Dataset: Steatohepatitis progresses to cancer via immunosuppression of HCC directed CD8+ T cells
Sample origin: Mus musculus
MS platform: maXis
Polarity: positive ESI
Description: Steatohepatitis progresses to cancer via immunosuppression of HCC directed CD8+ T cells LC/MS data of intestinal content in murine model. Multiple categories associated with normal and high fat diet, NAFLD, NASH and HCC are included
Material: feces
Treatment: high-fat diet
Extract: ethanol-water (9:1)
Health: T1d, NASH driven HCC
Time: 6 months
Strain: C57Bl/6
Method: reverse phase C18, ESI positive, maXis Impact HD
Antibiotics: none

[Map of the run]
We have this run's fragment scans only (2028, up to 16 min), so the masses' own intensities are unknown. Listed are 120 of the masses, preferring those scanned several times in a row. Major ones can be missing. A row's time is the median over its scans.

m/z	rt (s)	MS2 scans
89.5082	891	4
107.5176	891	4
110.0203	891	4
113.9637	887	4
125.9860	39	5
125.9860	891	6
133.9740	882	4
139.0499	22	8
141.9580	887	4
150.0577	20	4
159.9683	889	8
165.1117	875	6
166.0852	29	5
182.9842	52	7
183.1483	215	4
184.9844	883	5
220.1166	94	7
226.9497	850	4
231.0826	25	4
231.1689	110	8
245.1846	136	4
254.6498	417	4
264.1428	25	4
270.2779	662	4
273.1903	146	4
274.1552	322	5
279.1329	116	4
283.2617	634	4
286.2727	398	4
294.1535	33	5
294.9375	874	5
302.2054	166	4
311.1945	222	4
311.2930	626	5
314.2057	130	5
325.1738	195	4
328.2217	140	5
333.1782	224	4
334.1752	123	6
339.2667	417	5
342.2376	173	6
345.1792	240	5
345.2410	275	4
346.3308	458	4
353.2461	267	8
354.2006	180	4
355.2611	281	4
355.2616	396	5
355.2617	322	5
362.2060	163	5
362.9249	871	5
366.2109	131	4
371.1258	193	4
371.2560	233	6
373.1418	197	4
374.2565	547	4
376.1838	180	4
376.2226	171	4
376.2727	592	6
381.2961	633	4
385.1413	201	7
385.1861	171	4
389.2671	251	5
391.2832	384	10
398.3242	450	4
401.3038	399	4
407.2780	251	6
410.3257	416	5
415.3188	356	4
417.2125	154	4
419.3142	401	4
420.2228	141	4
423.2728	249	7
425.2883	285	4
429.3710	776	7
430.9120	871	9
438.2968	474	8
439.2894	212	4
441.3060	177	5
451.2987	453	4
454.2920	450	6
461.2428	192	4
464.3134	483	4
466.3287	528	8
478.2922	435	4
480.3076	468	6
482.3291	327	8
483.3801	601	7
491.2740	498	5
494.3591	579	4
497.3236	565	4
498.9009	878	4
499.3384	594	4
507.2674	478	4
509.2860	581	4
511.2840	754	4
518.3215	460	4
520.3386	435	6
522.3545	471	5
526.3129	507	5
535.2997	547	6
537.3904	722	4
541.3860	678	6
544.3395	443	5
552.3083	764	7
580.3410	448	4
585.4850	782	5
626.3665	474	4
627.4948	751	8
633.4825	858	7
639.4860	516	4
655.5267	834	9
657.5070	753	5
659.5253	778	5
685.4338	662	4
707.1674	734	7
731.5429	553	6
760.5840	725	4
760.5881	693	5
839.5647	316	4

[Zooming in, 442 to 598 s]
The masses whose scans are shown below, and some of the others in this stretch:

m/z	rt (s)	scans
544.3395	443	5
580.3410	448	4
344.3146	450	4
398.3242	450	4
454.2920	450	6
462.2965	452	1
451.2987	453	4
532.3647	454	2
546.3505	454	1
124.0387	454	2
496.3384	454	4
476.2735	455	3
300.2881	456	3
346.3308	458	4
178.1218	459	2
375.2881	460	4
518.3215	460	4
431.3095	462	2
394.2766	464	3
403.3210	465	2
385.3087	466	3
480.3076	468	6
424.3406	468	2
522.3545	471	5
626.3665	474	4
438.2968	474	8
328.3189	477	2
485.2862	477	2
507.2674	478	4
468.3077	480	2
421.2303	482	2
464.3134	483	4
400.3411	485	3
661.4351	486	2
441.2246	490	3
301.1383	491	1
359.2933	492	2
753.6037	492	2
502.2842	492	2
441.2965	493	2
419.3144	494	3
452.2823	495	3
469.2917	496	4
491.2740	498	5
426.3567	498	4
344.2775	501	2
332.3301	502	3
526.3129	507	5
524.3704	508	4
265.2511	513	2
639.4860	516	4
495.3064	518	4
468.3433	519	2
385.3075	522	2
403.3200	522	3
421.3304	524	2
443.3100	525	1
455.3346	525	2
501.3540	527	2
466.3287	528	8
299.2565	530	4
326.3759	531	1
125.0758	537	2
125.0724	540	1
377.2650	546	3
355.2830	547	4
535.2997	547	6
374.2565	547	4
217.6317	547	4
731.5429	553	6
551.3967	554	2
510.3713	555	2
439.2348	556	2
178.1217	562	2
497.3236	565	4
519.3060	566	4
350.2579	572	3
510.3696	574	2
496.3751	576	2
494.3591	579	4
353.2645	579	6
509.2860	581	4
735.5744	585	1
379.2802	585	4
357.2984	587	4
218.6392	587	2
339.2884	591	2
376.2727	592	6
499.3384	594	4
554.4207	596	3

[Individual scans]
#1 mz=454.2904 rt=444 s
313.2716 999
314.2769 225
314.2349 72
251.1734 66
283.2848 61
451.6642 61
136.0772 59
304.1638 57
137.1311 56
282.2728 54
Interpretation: Level 3: LPE 16:0 | C21H44NO7P | [M+H]+.
Annotated peaks: 136.0772: C8H10NO+ | 137.1311: C10H17+ | 313.2716: C19H37O3+ | 314.2349: C17H32NO4+

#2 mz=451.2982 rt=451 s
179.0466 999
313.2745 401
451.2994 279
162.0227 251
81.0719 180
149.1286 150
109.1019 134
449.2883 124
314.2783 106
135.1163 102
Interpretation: Tentative formulas, best first: C25H43N2O3S+, score 0.08. Small ions: 109.1019 C8H13+.

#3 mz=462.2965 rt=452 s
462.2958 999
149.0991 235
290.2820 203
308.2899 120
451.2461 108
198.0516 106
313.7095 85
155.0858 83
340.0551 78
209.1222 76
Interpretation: Tentative composition C23H45NO6P+. This scan alone may not settle the call.

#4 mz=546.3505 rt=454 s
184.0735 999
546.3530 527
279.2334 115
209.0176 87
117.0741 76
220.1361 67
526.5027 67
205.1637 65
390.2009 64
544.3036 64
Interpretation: Likely formula C28H52NO7P ([M+H]+, ion C28H53NO7P+). Estimated probability 0.77. Likely class: Glycerophospholipids. This scan alone may not settle the call.
Annotated peaks: 184.0735: C5H15NO4P+ | 279.2334: C18H31O2+ | 390.2009: C18H33NO6P+ | 546.3530: precursor

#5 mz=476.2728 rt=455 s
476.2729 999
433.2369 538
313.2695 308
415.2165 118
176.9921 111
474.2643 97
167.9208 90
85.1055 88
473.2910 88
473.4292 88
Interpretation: Appears at about the same time as scan 1, and together they fit one molecule, C21H44NO7P, as [M+H]+ there and [M+Na]+ here. A weak lead: LPE 16:0, C21H44NO7P, [M+Na]+.

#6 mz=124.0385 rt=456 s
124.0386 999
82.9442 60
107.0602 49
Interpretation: Ion formula C6H6NO2+; adduct and structure open. This scan alone may not settle the call.

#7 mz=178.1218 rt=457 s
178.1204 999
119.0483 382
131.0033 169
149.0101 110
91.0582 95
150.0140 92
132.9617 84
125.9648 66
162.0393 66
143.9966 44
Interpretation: Ion formula C11H16NO+; adduct and structure open. This scan alone may not settle the call.

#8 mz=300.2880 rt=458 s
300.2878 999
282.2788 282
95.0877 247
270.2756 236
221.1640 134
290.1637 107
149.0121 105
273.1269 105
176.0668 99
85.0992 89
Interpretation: Tentative composition C18H38NO2+.

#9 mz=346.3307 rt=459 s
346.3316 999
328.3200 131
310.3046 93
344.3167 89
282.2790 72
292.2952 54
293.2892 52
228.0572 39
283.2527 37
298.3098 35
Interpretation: Tentative composition C20H44NO3+.

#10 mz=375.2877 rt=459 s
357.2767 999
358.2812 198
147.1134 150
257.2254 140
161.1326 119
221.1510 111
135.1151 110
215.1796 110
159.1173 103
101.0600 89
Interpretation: Ion formula C24H39O3+; adduct and structure open. Estimated probability 0.95. Likely class: Steroids and steroid derivatives.
Annotated peaks: 101.0600: C5H9O2+ | 135.1151: C10H15+ | 159.1173: C12H15+ | 161.1326: C12H17+ | 215.1796: C16H23+ | 221.1510: C14H21O2+ | 257.2254: C19H29+ | 357.2767: C24H37O2+

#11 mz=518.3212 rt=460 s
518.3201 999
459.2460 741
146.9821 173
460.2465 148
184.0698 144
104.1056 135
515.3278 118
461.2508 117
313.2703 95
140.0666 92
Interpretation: Likely formula C24H50NO7P ([M+Na]+, ion C24H50NNaO7P+). Estimated probability 0.95. Likely class: Glycerophospholipids.
Annotated peaks: 104.1056: C5H14NO+ | 140.0666: C5H11NNaO2+ | 146.9821: C2H5NaO4P+ | 313.2703: C19H37O3+ | 459.2460: C21H41NaO7P+ | 518.3201: precursor

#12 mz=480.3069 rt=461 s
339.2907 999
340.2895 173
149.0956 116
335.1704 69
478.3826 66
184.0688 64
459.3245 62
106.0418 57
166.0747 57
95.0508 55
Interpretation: Tentative composition C23H47NO7P+. Estimated probability 0.86. Likely class: Glycerophospholipids.
Annotated peaks: 95.0508: C6H7O+ | 149.0956: C10H13O+ | 339.2907: C21H39O3+

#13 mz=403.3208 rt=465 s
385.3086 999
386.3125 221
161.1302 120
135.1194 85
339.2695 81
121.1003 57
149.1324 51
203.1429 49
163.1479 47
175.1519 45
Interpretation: Ion formula C26H43O3+; adduct and structure open. Estimated probability 1.00. Likely class: Steroids and steroid derivatives.
Annotated peaks: 121.1003: C9H13+ | 149.1324: C11H17+ | 163.1479: C12H19+ | 203.1429: C14H19O+ | 339.2695: C24H35O+ | 385.3086: C26H41O2+

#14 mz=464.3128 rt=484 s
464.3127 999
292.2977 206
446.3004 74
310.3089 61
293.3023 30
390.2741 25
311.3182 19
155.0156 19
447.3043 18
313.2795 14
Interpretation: Likely formula C23H46NO6P ([M+H]+, ion C23H47NO6P+). Estimated probability 0.93. Likely class: Glycerophospholipids.
Annotated peaks: 292.2977: C20H38N+ | 310.3089: C20H40NO+ | 390.2741: C20H41NO4P+ | 446.3004: C23H45NO5P+ | 464.3127: precursor
Candidates for C23H46NO6P [M+H]+, with the chance of each: 0.14 CCCCCC=CCC=CCCCCCCCCNCCOP(=O)(O)OCC(O)CO (in silico) | 0.86 something else

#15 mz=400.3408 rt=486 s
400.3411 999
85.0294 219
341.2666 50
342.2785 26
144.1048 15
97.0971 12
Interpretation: Ion formula C23H46NO4+; adduct and structure open. Estimated probability 0.99. Likely class: Fatty Acyls.
Annotated peaks: 85.0294: C4H5O2+ | 341.2666: C20H37O4+ | 400.3411: precursor

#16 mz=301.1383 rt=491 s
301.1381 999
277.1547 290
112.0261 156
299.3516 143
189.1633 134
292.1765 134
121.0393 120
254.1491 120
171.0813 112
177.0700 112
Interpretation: Tentative composition C16H22NaO4+. This ion alone may not settle the call.

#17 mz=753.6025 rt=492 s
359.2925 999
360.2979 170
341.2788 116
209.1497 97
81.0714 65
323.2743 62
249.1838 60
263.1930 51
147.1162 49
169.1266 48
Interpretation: Ion formula C48H81O6+; adduct and structure open. Estimated probability 0.92.
Annotated peaks: 81.0714: C6H9+ | 147.1162: C11H15+ | 249.1838: C16H25O2+ | 323.2743: C24H35+ | 359.2925: C24H39O2+

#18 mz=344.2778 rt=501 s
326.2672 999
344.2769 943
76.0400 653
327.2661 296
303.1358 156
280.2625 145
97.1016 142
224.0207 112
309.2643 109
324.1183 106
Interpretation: Ion formula C19H38NO4+; adduct and structure open. Estimated probability 0.98.
Annotated peaks: 76.0400: C2H6NO2+ | 97.1016: C7H13+ | 280.2625: C18H34NO+ | 326.2672: C19H36NO3+ | 344.2769: precursor

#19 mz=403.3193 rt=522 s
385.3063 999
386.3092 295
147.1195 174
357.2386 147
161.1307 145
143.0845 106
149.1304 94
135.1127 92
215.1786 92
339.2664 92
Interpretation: Ion formula C26H43O3+; adduct and structure open. Estimated probability 0.90. Likely class: Steroids and steroid derivatives.
Annotated peaks: 143.0845: C11H11+ | 161.1307: C12H17+ | 215.1786: C16H23+ | 339.2664: C24H35O+ | 385.3063: C26H41O2+
Candidates, with the chance of each: 0.21 CC(CCC(C)C1CCC2C3CC=C4CC(O)CCC4(C)C3CCC12C)C(=O)O as [M+H]+ | 0.05 CC(CC(C)C1CCC2C3C(O)C(C)C4CC(O)CCC4(C)C3CCC12C)C(=O)O as [M+H-H2O]+ | 0.74 something else

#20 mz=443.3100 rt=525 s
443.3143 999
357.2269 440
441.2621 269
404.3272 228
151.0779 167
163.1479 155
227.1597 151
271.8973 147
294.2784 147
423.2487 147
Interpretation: Tentative composition C26H44NaO4+. This ion alone may not settle the call.

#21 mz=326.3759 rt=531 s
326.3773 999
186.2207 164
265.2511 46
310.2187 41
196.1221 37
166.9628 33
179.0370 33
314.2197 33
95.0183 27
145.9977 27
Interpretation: Ion formula C22H48N+; adduct and structure open. This scan alone may not settle the call.

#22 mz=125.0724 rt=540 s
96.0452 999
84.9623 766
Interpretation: Tentative composition C6H9N2O+. This scan alone may not settle the call. Estimated probability 0.65.
Annotated peaks: 96.0452: C5H6NO+
Candidates for C6H10N2O2 [M+H-H2O]+, with the chance of each: 0.19 piracetam, NC(=O)CN1CCCC1=O | 0.81 something else

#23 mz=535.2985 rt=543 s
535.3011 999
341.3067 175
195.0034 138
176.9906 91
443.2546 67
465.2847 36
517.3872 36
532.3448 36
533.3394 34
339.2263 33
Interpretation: A weak lead: LPG 18:0, C24H49O9P, [M+Na]+. This ion alone may not settle the call. Estimated probability 0.66.
Annotated peaks: 341.3067: C21H41O3+ | 535.3011: precursor

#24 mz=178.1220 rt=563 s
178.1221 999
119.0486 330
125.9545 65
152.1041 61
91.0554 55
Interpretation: Ion formula C11H16NO+; adduct and structure open. Estimated probability 0.93.
Annotated peaks: 91.0554: C7H7+ | 119.0486: C8H7O+ | 178.1221: precursor

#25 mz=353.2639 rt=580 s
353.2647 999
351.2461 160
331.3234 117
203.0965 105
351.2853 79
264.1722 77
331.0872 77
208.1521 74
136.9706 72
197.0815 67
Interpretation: Tentative composition C19H38NaO4+. This ion alone may not settle the call.

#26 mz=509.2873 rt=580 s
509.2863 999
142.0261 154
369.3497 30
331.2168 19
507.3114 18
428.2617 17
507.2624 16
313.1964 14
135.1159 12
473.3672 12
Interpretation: Tentative composition C29H42NaO6+. This ion alone may not settle the call. Estimated probability 0.83.
Annotated peaks: 313.1964: C15H30NaO5+ | 509.2863: precursor

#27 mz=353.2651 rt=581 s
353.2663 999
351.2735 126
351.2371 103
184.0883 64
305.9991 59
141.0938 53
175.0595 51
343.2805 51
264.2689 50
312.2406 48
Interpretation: Ion formula C19H38NaO4+; adduct and structure open. This ion alone may not settle the call.

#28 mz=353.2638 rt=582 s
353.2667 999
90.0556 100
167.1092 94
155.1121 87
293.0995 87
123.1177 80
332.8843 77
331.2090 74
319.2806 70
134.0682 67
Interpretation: Tentative composition C19H38NaO4+. This ion alone may not settle the call.

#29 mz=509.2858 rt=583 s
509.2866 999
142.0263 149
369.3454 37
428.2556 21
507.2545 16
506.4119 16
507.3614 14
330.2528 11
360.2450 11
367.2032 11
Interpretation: Tentative composition C29H42NaO6+. This ion alone may not settle the call. Estimated probability 0.74.
Annotated peaks: 367.2032: C27H27O+ | 509.2866: precursor

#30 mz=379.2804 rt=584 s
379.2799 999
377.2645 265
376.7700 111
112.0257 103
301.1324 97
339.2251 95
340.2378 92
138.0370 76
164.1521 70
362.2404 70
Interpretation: Ion formula C21H40NaO4+; adduct and structure open. This scan alone may not settle the call.

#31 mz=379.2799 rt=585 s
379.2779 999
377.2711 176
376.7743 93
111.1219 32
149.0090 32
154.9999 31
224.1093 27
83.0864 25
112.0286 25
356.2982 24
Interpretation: Ion formula C21H40NaO4+; adduct and structure open. This scan alone may not settle the call.

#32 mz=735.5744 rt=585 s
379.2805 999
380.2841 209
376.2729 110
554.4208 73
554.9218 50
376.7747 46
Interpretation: Ion formula C42H80NaO8+; adduct and structure open. Estimated probability 0.95. Likely class: Glycerolipids.

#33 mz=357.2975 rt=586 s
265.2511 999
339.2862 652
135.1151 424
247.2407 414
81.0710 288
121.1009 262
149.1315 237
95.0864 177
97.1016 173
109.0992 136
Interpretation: Tentative: MG 18:1 (C21H40O4, [M+H]+). The chain is known only by its carbons and double bonds. Compound class: monoacylglycerol.
Annotated peaks: 81.0710: C6H9+ | 95.0864: C7H11+ | 97.1016: C7H13+ | 121.1009: C9H13+ | 135.1151: C10H15+ | 149.1315: C11H17+ | 247.2407: C18H31+ | 265.2511: C18H33O+ | 339.2862: C21H39O3+

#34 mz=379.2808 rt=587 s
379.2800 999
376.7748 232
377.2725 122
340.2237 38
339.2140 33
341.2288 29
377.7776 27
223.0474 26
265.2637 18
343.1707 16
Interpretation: Comes out with scan 33, and together they fit one molecule, C21H40O4, as [M+H]+ there and [M+Na]+ here. That would make the ion C21H40NaO4+.

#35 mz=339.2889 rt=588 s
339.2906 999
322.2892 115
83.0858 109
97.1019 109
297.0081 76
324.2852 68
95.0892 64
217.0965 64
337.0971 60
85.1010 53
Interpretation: Ion formula C21H39O3+; adduct and structure open. This scan alone may not settle the call.

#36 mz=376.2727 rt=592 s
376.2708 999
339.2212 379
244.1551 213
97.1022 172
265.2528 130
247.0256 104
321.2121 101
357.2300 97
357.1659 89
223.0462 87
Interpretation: Small ions: 97.1022 C7H13+.

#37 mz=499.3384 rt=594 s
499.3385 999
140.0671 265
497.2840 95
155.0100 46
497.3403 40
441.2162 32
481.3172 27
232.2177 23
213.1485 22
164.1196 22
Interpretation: Tentative composition C24H52O8P+. This scan alone may not settle the call.

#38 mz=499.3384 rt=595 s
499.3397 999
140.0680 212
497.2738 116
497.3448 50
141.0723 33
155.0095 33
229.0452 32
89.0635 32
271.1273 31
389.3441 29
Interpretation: Tentative composition C24H52O8P+. This scan alone may not settle the call.

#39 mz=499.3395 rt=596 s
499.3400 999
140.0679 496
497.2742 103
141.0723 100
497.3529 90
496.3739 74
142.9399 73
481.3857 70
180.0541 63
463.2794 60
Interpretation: Tentative composition C24H52O8P+. This scan alone may not settle the call.

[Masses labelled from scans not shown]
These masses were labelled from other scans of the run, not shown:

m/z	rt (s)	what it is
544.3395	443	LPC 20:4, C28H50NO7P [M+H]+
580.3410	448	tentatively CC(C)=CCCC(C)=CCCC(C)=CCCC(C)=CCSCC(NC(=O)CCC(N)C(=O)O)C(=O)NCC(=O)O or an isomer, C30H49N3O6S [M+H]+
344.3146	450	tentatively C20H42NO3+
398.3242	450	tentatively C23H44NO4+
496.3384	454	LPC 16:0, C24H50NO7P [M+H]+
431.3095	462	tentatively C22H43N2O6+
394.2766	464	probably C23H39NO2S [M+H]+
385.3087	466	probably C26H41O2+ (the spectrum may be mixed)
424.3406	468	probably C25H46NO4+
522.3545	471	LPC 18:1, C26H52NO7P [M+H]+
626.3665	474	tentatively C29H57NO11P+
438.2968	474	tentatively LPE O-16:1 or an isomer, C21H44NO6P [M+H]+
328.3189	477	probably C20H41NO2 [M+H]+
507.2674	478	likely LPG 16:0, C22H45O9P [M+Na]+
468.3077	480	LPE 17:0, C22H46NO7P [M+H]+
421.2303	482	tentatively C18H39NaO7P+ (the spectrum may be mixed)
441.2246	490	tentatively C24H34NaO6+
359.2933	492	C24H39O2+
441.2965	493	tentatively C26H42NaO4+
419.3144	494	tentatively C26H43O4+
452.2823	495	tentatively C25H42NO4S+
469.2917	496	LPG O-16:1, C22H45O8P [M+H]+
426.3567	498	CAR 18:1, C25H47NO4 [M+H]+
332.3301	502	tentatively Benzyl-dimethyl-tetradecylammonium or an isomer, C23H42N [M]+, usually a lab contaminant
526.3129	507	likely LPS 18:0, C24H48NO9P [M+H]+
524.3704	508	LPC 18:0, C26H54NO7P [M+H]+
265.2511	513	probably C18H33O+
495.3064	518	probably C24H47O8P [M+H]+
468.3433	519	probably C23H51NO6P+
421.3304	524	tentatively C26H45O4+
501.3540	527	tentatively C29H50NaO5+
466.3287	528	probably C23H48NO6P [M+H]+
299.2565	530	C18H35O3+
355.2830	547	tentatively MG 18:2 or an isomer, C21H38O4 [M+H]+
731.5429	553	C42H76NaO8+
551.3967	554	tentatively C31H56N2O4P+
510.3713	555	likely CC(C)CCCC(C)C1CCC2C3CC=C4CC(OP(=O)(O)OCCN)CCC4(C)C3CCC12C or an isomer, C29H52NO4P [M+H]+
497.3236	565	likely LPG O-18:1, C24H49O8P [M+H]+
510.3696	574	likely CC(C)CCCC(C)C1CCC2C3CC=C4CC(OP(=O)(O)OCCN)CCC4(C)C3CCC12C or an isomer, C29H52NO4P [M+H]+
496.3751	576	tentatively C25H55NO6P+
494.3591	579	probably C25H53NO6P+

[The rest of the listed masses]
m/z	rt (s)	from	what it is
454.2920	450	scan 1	LPE 16:0, C21H44NO7P [M+H]+
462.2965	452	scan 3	tentatively C23H45NO6P+
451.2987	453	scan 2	unknown
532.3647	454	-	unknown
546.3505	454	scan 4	probably C28H52NO7P [M+H]+
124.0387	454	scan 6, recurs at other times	probably C6H6NO2+ (perhaps background, or a peak's tail)
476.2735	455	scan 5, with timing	probably [M+Na]+ of the molecule that gives 454.2920 (LPE 16:0)
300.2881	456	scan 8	tentatively C18H38NO2+
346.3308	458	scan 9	tentatively C20H44NO3+
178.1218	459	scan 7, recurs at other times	probably C11H16NO+ (perhaps background, or a peak's tail)
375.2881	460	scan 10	C24H39O3+
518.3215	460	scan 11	probably C24H50NO7P [M+Na]+
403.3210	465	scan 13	C26H43O3+
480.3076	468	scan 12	tentatively C23H47NO7P+
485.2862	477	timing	probably [M+H]+ of the molecule that gives 507.2674 (likely LPG 16:0)
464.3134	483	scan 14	probably C23H46NO6P [M+H]+
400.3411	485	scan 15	C23H46NO4+
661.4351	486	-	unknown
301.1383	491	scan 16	tentatively C16H22NaO4+
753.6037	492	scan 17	C48H81O6+
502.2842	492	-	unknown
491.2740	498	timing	probably [M+Na]+ of the molecule that gives 469.2917 (LPG O-16:1)
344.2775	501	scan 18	C19H38NO4+
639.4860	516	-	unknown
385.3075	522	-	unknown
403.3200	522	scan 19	C26H43O3+
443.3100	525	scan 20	tentatively C26H44NaO4+
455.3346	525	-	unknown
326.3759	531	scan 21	probably C22H48N+
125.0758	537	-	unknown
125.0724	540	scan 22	tentatively C6H9N2O+
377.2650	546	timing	probably [M+Na]+ of the molecule that gives 355.2830 (tentatively MG 18:2 or an isomer)
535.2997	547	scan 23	tentatively LPG 18:0, C24H49O9P [M+Na]+
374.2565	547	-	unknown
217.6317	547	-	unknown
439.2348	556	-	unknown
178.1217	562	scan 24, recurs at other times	C11H16NO+ (perhaps background, or a peak's tail)
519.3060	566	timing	probably [M+Na]+ of the molecule that gives 497.3236 (likely LPG O-18:1)
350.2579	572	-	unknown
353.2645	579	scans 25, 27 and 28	tentatively C19H38NaO4+
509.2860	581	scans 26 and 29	tentatively C29H42NaO6+
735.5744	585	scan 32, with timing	probably [2M+Na]+ of the molecule that gives 357.2984 (tentatively MG 18:1 or an isomer)
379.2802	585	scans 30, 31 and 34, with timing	probably [M+Na]+ of the molecule that gives 357.2984 (tentatively MG 18:1 or an isomer)
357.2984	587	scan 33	tentatively MG 18:1 or an isomer, C21H40O4 [M+H]+
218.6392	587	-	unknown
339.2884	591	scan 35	probably C21H39O3+
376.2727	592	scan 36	unknown
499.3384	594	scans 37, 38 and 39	tentatively C24H52O8P+
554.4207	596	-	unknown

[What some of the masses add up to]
- At 450 s, 2 masses probably come from one molecule, LPE 16:0 (C21H44NO7P): 454.2920 [M+H]+ and 476.2735 [M+Na]+.
- At 478 s, 2 masses probably come from one molecule, likely LPG 16:0 (C22H45O9P): 507.2674 [M+Na]+ and 485.2862 [M+H]+.
- At 496 s, 2 masses probably come from one molecule, LPG O-16:1 (C22H45O8P): 469.2917 [M+H]+ and 491.2740 [M+Na]+.
- At 547 s, 2 masses probably come from one molecule, tentatively MG 18:2 or an isomer (C21H38O4): 355.2830 [M+H]+ and 377.2650 [M+Na]+.
- At 565 s, 2 masses probably come from one molecule, likely LPG O-18:1 (C24H49O8P): 497.3236 [M+H]+ and 519.3060 [M+Na]+.
- At 587 s, 3 masses probably come from one molecule, tentatively MG 18:1 or an isomer (C21H40O4): 357.2984 [M+H]+, 379.2802 [M+Na]+ and 735.5744 [2M+Na]+.